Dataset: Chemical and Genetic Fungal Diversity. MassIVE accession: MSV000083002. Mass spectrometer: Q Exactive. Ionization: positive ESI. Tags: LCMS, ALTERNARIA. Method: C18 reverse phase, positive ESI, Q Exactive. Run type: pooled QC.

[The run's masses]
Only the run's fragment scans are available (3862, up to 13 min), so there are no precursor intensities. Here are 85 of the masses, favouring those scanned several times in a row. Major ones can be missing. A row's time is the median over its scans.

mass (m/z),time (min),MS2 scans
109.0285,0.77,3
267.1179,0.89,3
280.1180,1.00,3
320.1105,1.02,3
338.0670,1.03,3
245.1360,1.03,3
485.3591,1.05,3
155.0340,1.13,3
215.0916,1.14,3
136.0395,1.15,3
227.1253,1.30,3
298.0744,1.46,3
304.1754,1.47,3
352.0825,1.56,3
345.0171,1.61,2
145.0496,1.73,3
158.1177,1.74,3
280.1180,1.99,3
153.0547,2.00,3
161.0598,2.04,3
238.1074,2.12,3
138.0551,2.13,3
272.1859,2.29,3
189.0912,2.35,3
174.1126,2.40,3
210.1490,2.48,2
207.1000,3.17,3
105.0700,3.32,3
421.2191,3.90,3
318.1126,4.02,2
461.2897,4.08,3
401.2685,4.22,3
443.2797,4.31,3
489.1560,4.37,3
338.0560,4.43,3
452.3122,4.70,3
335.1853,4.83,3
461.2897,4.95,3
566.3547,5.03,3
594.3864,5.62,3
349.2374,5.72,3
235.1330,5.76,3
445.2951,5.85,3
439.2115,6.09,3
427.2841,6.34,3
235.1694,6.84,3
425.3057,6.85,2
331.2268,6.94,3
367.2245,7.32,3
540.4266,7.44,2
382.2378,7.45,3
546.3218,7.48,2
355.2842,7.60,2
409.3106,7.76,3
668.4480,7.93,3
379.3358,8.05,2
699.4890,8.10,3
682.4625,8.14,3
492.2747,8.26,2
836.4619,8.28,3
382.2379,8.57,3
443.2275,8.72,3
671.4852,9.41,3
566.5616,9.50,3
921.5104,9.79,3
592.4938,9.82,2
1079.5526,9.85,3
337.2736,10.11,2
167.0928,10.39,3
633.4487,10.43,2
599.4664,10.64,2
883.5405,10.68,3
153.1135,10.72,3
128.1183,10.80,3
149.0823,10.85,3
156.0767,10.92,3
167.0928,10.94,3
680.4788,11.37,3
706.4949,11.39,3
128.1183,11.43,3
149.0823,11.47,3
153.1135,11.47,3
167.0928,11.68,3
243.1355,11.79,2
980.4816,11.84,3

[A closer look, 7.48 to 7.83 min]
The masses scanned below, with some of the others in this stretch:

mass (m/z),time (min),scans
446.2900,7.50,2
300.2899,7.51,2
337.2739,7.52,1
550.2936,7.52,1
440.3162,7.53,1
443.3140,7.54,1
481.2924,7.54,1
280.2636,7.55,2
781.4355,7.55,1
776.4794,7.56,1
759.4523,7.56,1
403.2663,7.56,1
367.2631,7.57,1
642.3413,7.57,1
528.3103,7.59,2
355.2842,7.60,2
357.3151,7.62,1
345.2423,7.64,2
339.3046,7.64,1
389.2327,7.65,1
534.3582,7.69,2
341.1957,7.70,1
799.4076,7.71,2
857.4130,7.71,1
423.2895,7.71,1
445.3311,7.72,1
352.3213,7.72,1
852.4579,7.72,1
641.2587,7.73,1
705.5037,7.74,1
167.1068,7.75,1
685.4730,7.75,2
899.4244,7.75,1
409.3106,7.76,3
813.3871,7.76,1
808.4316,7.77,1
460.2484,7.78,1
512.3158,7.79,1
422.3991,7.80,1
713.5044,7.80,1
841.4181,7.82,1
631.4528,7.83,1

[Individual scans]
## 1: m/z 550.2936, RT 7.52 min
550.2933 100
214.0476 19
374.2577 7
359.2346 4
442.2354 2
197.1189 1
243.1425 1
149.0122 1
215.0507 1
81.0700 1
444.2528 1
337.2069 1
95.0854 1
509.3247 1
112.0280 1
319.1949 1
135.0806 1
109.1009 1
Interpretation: Ion formula probably C34H41NNaO4+. (p = 0.56).
Assigned peaks: m/z 81.0700 C6H9+ | m/z 95.0854 C7H11+ | m/z 109.1009 C8H13+ | m/z 135.0806 C9H11O+ | m/z 214.0476 C10H9NNaO3+ | m/z 359.2346 C24H32NaO+ | m/z 374.2577 C25H35NaO+• | m/z 442.2354 C27H33NNaO3+ | m/z 550.2933 C34H41NNaO4+ precursor

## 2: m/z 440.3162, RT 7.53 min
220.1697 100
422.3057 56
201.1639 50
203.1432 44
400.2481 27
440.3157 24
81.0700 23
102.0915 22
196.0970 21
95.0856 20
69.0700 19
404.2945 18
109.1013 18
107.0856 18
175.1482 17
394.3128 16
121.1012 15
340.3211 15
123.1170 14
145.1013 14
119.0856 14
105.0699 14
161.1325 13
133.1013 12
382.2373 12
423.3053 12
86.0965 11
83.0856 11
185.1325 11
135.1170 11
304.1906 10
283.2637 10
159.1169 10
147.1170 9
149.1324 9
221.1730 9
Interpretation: Composition C28H42NO3+; not identified further. (p = 0.98).
Assigned peaks: m/z 69.0700 C5H9+ | m/z 81.0700 C6H9+ | m/z 83.0856 C6H11+ | m/z 86.0965 C5H12N+ | m/z 95.0856 C7H11+ | m/z 102.0915 C5H12NO+ | m/z 105.0699 C8H9+ | m/z 107.0856 C8H11+ | m/z 109.1013 C8H13+ | m/z 119.0856 C9H11+ | m/z 121.1012 C9H13+ | m/z 123.1170 C9H15+ | m/z 133.1013 C10H13+ | m/z 135.1170 C10H15+ | m/z 145.1013 C11H13+ | m/z 147.1170 C11H15+ | m/z 149.1324 C11H17+ | m/z 159.1169 C12H15+ | m/z 161.1325 C12H17+ | m/z 175.1482 C13H19+ | m/z 185.1325 C14H17+ | m/z 196.0970 C10H14NO3+ | m/z 201.1639 C15H21+ | m/z 203.1432 C14H19O+ | m/z 220.1697 C14H22NO+ | m/z 283.2637 C18H35O2+ | m/z 304.1906 C18H26NO3+ | m/z 382.2373 C24H32NO3+ loss of C4H10 | m/z 404.2945 C28H38NO+ loss of 2 H2O | m/z 422.3057 C28H40NO2+ loss of H2O | m/z 440.3157 C28H42NO3+ precursor

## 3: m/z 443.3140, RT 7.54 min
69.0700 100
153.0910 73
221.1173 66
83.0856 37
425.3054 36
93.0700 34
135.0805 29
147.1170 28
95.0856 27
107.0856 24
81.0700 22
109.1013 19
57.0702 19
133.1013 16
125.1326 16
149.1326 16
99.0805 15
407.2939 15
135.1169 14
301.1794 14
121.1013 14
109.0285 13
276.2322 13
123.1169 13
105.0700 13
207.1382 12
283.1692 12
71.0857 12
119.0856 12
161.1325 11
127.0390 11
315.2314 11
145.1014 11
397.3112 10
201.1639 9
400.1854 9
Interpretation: Likely formula C28H42O4 ([M+H]+, ion C28H43O4+). (p = 0.72).
Assigned peaks: m/z 57.0702 C4H9+ | m/z 69.0700 C5H9+ | m/z 71.0857 C5H11+ | m/z 81.0700 C6H9+ | m/z 83.0856 C6H11+ | m/z 93.0700 C7H9+ | m/z 95.0856 C7H11+ | m/z 99.0805 C6H11O+ | m/z 105.0700 C8H9+ | m/z 107.0856 C8H11+ | m/z 109.0285 C6H5O2+ | m/z 109.1013 C8H13+ | m/z 119.0856 C9H11+ | m/z 121.1013 C9H13+ | m/z 123.1169 C9H15+ | m/z 125.1326 C9H17+ | m/z 127.0390 C6H7O3+ | m/z 133.1013 C10H13+ | m/z 135.0805 C9H11O+ | m/z 135.1169 C10H15+ | m/z 145.1014 C11H13+ | m/z 147.1170 C11H15+ | m/z 149.1326 C11H17+ | m/z 153.0910 C9H13O2+ | m/z 161.1325 C12H17+ | m/z 201.1639 C15H21+ | m/z 207.1382 C13H19O2+ | m/z 221.1173 C13H17O3+ | m/z 283.1692 C19H23O2+ | m/z 301.1794 C19H25O3+ | m/z 315.2314 C21H31O2+ | m/z 397.3112 C27H41O2+ loss of CH2O2 | m/z 407.2939 C28H39O2+ loss of 2 H2O | m/z 425.3054 C28H41O3+ loss of H2O

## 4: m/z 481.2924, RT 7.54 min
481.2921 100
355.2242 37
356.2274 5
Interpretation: Likely formula C28H42O5 ([M+Na]+, ion C28H42NaO5+). (p = 0.84). Class: Prenol lipids.
Assigned peaks: m/z 355.2242 C21H32NaO3+ | m/z 481.2921 C28H42NaO5+ precursor

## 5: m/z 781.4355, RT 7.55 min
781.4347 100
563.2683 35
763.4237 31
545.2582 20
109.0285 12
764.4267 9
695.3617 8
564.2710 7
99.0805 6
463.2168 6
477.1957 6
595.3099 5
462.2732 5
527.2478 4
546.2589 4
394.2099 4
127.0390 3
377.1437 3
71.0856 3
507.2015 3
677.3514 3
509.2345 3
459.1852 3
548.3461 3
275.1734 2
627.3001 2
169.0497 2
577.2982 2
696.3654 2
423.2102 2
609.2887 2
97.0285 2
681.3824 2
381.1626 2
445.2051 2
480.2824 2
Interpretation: Precursor loses H2O to 763.4237. Small ions: 169.0497 C8H9O4+, 127.0390 C6H7O3+, 109.0285 C6H5O2+, 99.0805 C6H11O+, 97.0285 C5H5O2+, 71.0856 C5H11+. No formula scored well. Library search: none.

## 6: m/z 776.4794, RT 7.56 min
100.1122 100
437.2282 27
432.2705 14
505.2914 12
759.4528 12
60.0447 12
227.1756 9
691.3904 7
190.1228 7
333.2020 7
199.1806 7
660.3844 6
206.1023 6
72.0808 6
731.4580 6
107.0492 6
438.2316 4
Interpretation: Precursor loses NH3 to 759.4528. Small ions: 107.0492 C7H7O+, 100.1122 C6H14N+, 72.0808 C4H10N+, 60.0447 C2H6NO+. No formula scored well. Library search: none.

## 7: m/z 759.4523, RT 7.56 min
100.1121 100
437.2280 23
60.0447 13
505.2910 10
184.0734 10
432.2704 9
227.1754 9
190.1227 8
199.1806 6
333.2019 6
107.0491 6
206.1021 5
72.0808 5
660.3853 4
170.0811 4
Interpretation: Ion formula probably C40H63N4O10+. (p = 0.51).
Assigned peaks: m/z 60.0447 C2H6NO+ | m/z 72.0808 C4H10N+ | m/z 100.1121 C6H14N+ | m/z 107.0491 C7H7O+ | m/z 170.0811 C8H12NO3+ | m/z 190.1227 C12H16NO+ | m/z 199.1806 C11H23N2O+ | m/z 206.1021 C8H16NO5+ | m/z 227.1754 C12H23N2O2+ | m/z 333.2019 C15H29N2O6+ | m/z 432.2704 C20H38N3O7+ | m/z 437.2280 C22H33N2O7+ | m/z 505.2910 C27H41N2O7+ | m/z 660.3853 C35H54N3O9+ loss of C5H9NO

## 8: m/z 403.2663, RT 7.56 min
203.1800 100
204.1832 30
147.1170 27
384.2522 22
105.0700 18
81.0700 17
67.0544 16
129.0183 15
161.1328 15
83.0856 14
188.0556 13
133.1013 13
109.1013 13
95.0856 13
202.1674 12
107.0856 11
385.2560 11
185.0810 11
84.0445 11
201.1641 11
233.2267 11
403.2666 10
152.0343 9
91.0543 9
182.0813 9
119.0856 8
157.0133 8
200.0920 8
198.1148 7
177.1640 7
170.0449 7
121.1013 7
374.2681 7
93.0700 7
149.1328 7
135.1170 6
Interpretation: Small ions: 170.0449 C7H8NO4+, 161.1328 C12H17+, 157.0133 C6H5O5+, 149.1328 C11H17+, 147.1170 C11H15+, 135.1170 C10H15+, 133.1013 C10H13+, 129.0183 C5H5O4+, 121.1013 C9H13+, 119.0856 C9H11+, 109.1013 C8H13+, 107.0856 C8H11+, 105.0700 C8H9+, 95.0856 C7H11+, 93.0700 C7H9+, 91.0543 C7H7+, 84.0445 C4H6NO+, 83.0856 C6H11+, 81.0700 C6H9+, 67.0544 C5H7+. No formula scored well. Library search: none.

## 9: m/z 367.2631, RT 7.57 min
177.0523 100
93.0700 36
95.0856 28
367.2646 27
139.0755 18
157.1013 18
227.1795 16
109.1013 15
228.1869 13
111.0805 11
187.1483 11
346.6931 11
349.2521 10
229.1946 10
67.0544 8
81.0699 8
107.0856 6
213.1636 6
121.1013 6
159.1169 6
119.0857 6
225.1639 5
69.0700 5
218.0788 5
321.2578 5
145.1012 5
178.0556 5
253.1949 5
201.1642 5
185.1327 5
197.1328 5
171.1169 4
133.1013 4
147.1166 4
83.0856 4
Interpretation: Composition C25H35O2+; not identified further. (p = 0.98).
Assigned peaks: m/z 67.0544 C5H7+ | m/z 69.0700 C5H9+ | m/z 81.0699 C6H9+ | m/z 83.0856 C6H11+ | m/z 93.0700 C7H9+ | m/z 95.0856 C7H11+ | m/z 107.0856 C8H11+ | m/z 109.1013 C8H13+ | m/z 111.0805 C7H11O+ | m/z 119.0857 C9H11+ | m/z 121.1013 C9H13+ | m/z 133.1013 C10H13+ | m/z 139.0755 C8H11O2+ | m/z 145.1012 C11H13+ | m/z 147.1166 C11H15+ | m/z 157.1013 C12H13+ | m/z 159.1169 C12H15+ | m/z 171.1169 C13H15+ | m/z 185.1327 C14H17+ | m/z 187.1483 C14H19+ | m/z 197.1328 C15H17+ | m/z 201.1642 C15H21+ | m/z 213.1636 C16H21+ | m/z 225.1639 C17H21+ | m/z 227.1795 C17H23+ | m/z 228.1869 C17H24+• | m/z 229.1946 C17H25+ | m/z 253.1949 C19H25+ | m/z 321.2578 C24H33+ loss of CH2O2 | m/z 349.2521 C25H33O+ loss of H2O | m/z 367.2646 C25H35O2+ precursor

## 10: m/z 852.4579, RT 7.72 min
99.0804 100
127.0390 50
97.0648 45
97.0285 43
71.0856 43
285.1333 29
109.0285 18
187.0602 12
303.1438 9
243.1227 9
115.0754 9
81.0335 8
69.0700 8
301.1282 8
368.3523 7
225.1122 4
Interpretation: Small ions: 127.0390 C6H7O3+, 115.0754 C6H11O2+, 109.0285 C6H5O2+, 99.0804 C6H11O+, 97.0648 C6H9O+, 97.0285 C5H5O2+, 81.0335 C5H5O+, 71.0856 C5H11+, 69.0700 C5H9+. No formula scored well. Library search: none.

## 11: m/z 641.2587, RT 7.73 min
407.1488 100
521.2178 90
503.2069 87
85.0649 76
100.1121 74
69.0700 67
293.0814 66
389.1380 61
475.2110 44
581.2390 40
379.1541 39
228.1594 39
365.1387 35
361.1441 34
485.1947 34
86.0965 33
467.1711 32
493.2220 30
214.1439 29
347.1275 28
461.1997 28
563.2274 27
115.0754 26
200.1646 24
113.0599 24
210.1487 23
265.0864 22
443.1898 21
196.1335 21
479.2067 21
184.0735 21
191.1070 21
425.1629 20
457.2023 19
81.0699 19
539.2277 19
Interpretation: Precursor loses C2H4O2 to 581.2390, C6H10O5 to 479.2067. Small ions: 115.0754 C6H11O2+, 113.0599 C6H9O2+, 100.1121 C6H14N+, 86.0965 C5H12N+, 85.0649 C5H9O+, 81.0699 C6H9+, 69.0700 C5H9+. No formula scored well. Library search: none.

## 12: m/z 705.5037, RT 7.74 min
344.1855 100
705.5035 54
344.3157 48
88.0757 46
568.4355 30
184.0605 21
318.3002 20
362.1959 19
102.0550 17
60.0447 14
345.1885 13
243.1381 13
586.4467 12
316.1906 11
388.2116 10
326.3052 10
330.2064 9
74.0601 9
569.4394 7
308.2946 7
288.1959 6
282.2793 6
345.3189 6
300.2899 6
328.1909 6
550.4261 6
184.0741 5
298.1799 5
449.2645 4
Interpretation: Small ions: 102.0550 C4H8NO2+, 88.0757 C4H10NO+, 74.0601 C3H8NO+, 60.0447 C2H6NO+. Candidate ion formulas, none certain: C40H69N2O8+ 0.22. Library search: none.

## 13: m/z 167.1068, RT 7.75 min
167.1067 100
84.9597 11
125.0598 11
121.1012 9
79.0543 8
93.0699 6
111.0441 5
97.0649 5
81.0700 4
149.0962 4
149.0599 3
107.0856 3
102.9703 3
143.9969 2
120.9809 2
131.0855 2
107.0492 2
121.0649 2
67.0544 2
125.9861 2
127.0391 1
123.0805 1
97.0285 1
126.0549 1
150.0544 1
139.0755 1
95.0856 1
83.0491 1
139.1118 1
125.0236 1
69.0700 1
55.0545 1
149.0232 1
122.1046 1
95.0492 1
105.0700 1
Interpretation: Likely formula C10H14O2 ([M+H]+, ion C10H15O2+). (p = 0.75).
Candidates for C10H14O2 [M+H]+, with the chance of each: Perillic acid, C=C(C)C1CC=C(C(=O)O)CC1, p=0.20 | myrtenic acid, CC1(C)C2CC=C(C(=O)O)C1C2, p=0.06 | none of these, p=0.74
Assigned peaks: m/z 55.0545 C4H7+ | m/z 67.0544 C5H7+ | m/z 69.0700 C5H9+ loss of C5H6O2 | m/z 79.0543 C6H7+ loss of C4H8O2 | m/z 81.0700 C6H9+ loss of C4H6O2 | m/z 83.0491 C5H7O+ loss of C5H8O | m/z 93.0699 C7H9+ loss of C3H6O2 | m/z 95.0492 C6H7O+ loss of C4H8O | m/z 95.0856 C7H11+ loss of C3H4O2 | m/z 97.0285 C5H5O2+ loss of C5H10 | m/z 97.0649 C6H9O+ loss of C4H6O | m/z 105.0700 C8H9+ loss of C2H6O2 | m/z 107.0492 C7H7O+ loss of C3H8O | m/z 107.0856 C8H11+ loss of C2H4O2 | m/z 111.0441 C6H7O2+ loss of C4H8 | m/z 121.0649 C8H9O+ loss of C2H6O | m/z 121.1012 C9H13+ loss of CH2O2 | m/z 123.0805 C8H11O+ loss of C2H4O | m/z 125.0598 C7H9O2+ loss of C3H6 | m/z 131.0855 C10H11+ loss of 2 H2O | m/z 139.0755 C8H11O2+ loss of C2H4 | m/z 139.1118 C9H15O+ loss of CO | m/z 149.0962 C10H13O+ loss of H2O | m/z 167.1067 C10H15O2+ precursor

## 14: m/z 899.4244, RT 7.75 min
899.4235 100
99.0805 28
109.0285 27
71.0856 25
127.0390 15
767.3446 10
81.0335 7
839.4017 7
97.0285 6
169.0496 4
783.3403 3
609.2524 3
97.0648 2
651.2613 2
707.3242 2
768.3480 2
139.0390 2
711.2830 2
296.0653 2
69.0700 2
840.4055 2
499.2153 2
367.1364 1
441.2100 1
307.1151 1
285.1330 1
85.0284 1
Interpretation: Ion formula probably C42H68NaO19+. (p = 0.56).
Assigned peaks: m/z 69.0700 C5H9+ | m/z 71.0856 C5H11+ | m/z 81.0335 C5H5O+ | m/z 85.0284 C4H5O2+ | m/z 97.0285 C5H5O2+ | m/z 97.0648 C6H9O+ | m/z 99.0805 C6H11O+ | m/z 109.0285 C6H5O2+ | m/z 127.0390 C6H7O3+ | m/z 139.0390 C7H7O3+ | m/z 169.0496 C8H9O4+ | m/z 285.1330 C14H21O6+ | m/z 307.1151 C14H20NaO6+ | m/z 367.1364 C16H24NaO8+ | m/z 441.2100 C20H34NaO9+ | m/z 499.2153 C22H36NaO11+ | m/z 651.2613 C30H44NaO14+ | m/z 707.3242 C34H52NaO14+ | m/z 711.2830 C32H48NaO16+ | m/z 767.3446 C36H56NaO16+ | m/z 783.3403 C36H56NaO17+ | m/z 839.4017 C40H64NaO17+ loss of C2H4O2 | m/z 899.4235 C42H68NaO19+ precursor

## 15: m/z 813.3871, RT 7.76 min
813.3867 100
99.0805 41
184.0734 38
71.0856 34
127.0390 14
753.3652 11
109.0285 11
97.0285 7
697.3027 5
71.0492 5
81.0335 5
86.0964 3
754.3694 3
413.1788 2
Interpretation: Precursor loses C2H4O2 to 753.3652. Small ions: 127.0390 C6H7O3+, 109.0285 C6H5O2+, 99.0805 C6H11O+, 97.0285 C5H5O2+, 86.0964 C5H12N+, 81.0335 C5H5O+, 71.0856 C5H11+, 71.0492 C4H7O+. No formula scored well. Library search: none.

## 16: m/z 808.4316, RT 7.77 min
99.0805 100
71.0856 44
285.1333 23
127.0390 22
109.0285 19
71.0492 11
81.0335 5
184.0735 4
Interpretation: Likely formula C38H62O17 ([M+NH4]+, ion C38H66NO17+). (p = 0.78).
Assigned peaks: m/z 71.0492 C4H7O+ | m/z 71.0856 C5H11+ | m/z 81.0335 C5H5O+ | m/z 99.0805 C6H11O+ | m/z 109.0285 C6H5O2+ | m/z 127.0390 C6H7O3+ | m/z 285.1333 C14H21O6+

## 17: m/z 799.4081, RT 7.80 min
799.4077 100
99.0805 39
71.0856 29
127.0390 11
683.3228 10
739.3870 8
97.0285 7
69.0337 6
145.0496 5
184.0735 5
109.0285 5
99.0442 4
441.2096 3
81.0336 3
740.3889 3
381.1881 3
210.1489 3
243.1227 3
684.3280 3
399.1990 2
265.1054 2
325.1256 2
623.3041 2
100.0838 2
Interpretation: Likely formula C38H64O16 ([M+Na]+, ion C38H64NaO16+). (p = 0.71).
Assigned peaks: m/z 69.0337 C4H5O+ | m/z 71.0856 C5H11+ | m/z 81.0336 C5H5O+ | m/z 97.0285 C5H5O2+ | m/z 99.0442 C5H7O2+ | m/z 99.0805 C6H11O+ | m/z 109.0285 C6H5O2+ | m/z 127.0390 C6H7O3+ | m/z 145.0496 C6H9O4+ | m/z 243.1227 C12H19O5+ | m/z 265.1054 C12H18NaO5+ | m/z 325.1256 C14H22NaO7+ | m/z 381.1881 C18H30NaO7+ | m/z 399.1990 C18H32NaO8+ | m/z 441.2096 C20H34NaO9+ | m/z 623.3041 C30H48NaO12+ | m/z 683.3228 C32H52NaO14+ | m/z 739.3870 C36H60NaO14+ loss of C2H4O2 | m/z 799.4077 C38H64NaO16+ precursor

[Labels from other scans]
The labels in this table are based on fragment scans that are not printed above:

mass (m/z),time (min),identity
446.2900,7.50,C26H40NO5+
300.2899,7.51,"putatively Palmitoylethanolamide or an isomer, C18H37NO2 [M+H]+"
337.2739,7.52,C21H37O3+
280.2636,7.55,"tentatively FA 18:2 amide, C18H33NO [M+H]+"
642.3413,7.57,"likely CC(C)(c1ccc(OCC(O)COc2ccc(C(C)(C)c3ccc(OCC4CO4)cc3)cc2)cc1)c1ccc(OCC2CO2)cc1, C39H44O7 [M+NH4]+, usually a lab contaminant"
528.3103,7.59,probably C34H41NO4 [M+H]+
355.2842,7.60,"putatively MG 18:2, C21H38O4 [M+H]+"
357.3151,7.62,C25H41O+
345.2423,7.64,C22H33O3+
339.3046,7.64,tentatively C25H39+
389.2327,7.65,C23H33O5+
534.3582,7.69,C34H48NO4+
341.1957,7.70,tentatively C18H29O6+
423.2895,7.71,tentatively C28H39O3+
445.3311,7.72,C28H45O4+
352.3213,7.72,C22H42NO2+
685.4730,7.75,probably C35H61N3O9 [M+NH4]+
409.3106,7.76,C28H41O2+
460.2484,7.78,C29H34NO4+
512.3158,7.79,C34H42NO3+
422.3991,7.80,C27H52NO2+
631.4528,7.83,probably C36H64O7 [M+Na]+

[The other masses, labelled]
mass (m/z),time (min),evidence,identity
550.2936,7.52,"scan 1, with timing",probably [M+Na]+ of the molecule that gives 528.3103 (C34H41NO4)
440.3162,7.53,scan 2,C28H42NO3+
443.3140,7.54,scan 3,probably C28H42O4 [M+H]+
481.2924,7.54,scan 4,probably C28H42O5 [M+Na]+
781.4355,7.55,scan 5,unknown
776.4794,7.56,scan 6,unknown
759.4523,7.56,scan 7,tentatively C40H63N4O10+
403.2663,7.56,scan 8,unknown
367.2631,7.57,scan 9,C25H35O2+
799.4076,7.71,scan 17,probably C38H64O16 [M+Na]+
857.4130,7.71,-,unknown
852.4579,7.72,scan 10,unknown
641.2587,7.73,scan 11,unknown
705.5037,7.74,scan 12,unknown
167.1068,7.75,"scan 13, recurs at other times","probably C10H14O2 [M+H]+ (perhaps background, or a peak's tail)"
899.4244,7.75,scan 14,tentatively C42H68NaO19+
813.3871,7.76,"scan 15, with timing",probably [M+Na]+ of the molecule that gives 808.4316 (C38H62O17)
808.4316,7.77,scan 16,probably C38H62O17 [M+NH4]+
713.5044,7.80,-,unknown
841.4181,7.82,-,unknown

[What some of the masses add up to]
- At 7.59 min, 2 masses probably come from one molecule, C34H41NO4: 528.3103 [M+H]+ and 550.2936 [M+Na]+.
- At 7.77 min, 2 masses probably come from one molecule, C38H62O17: 808.4316 [M+NH4]+ and 813.3871 [M+Na]+.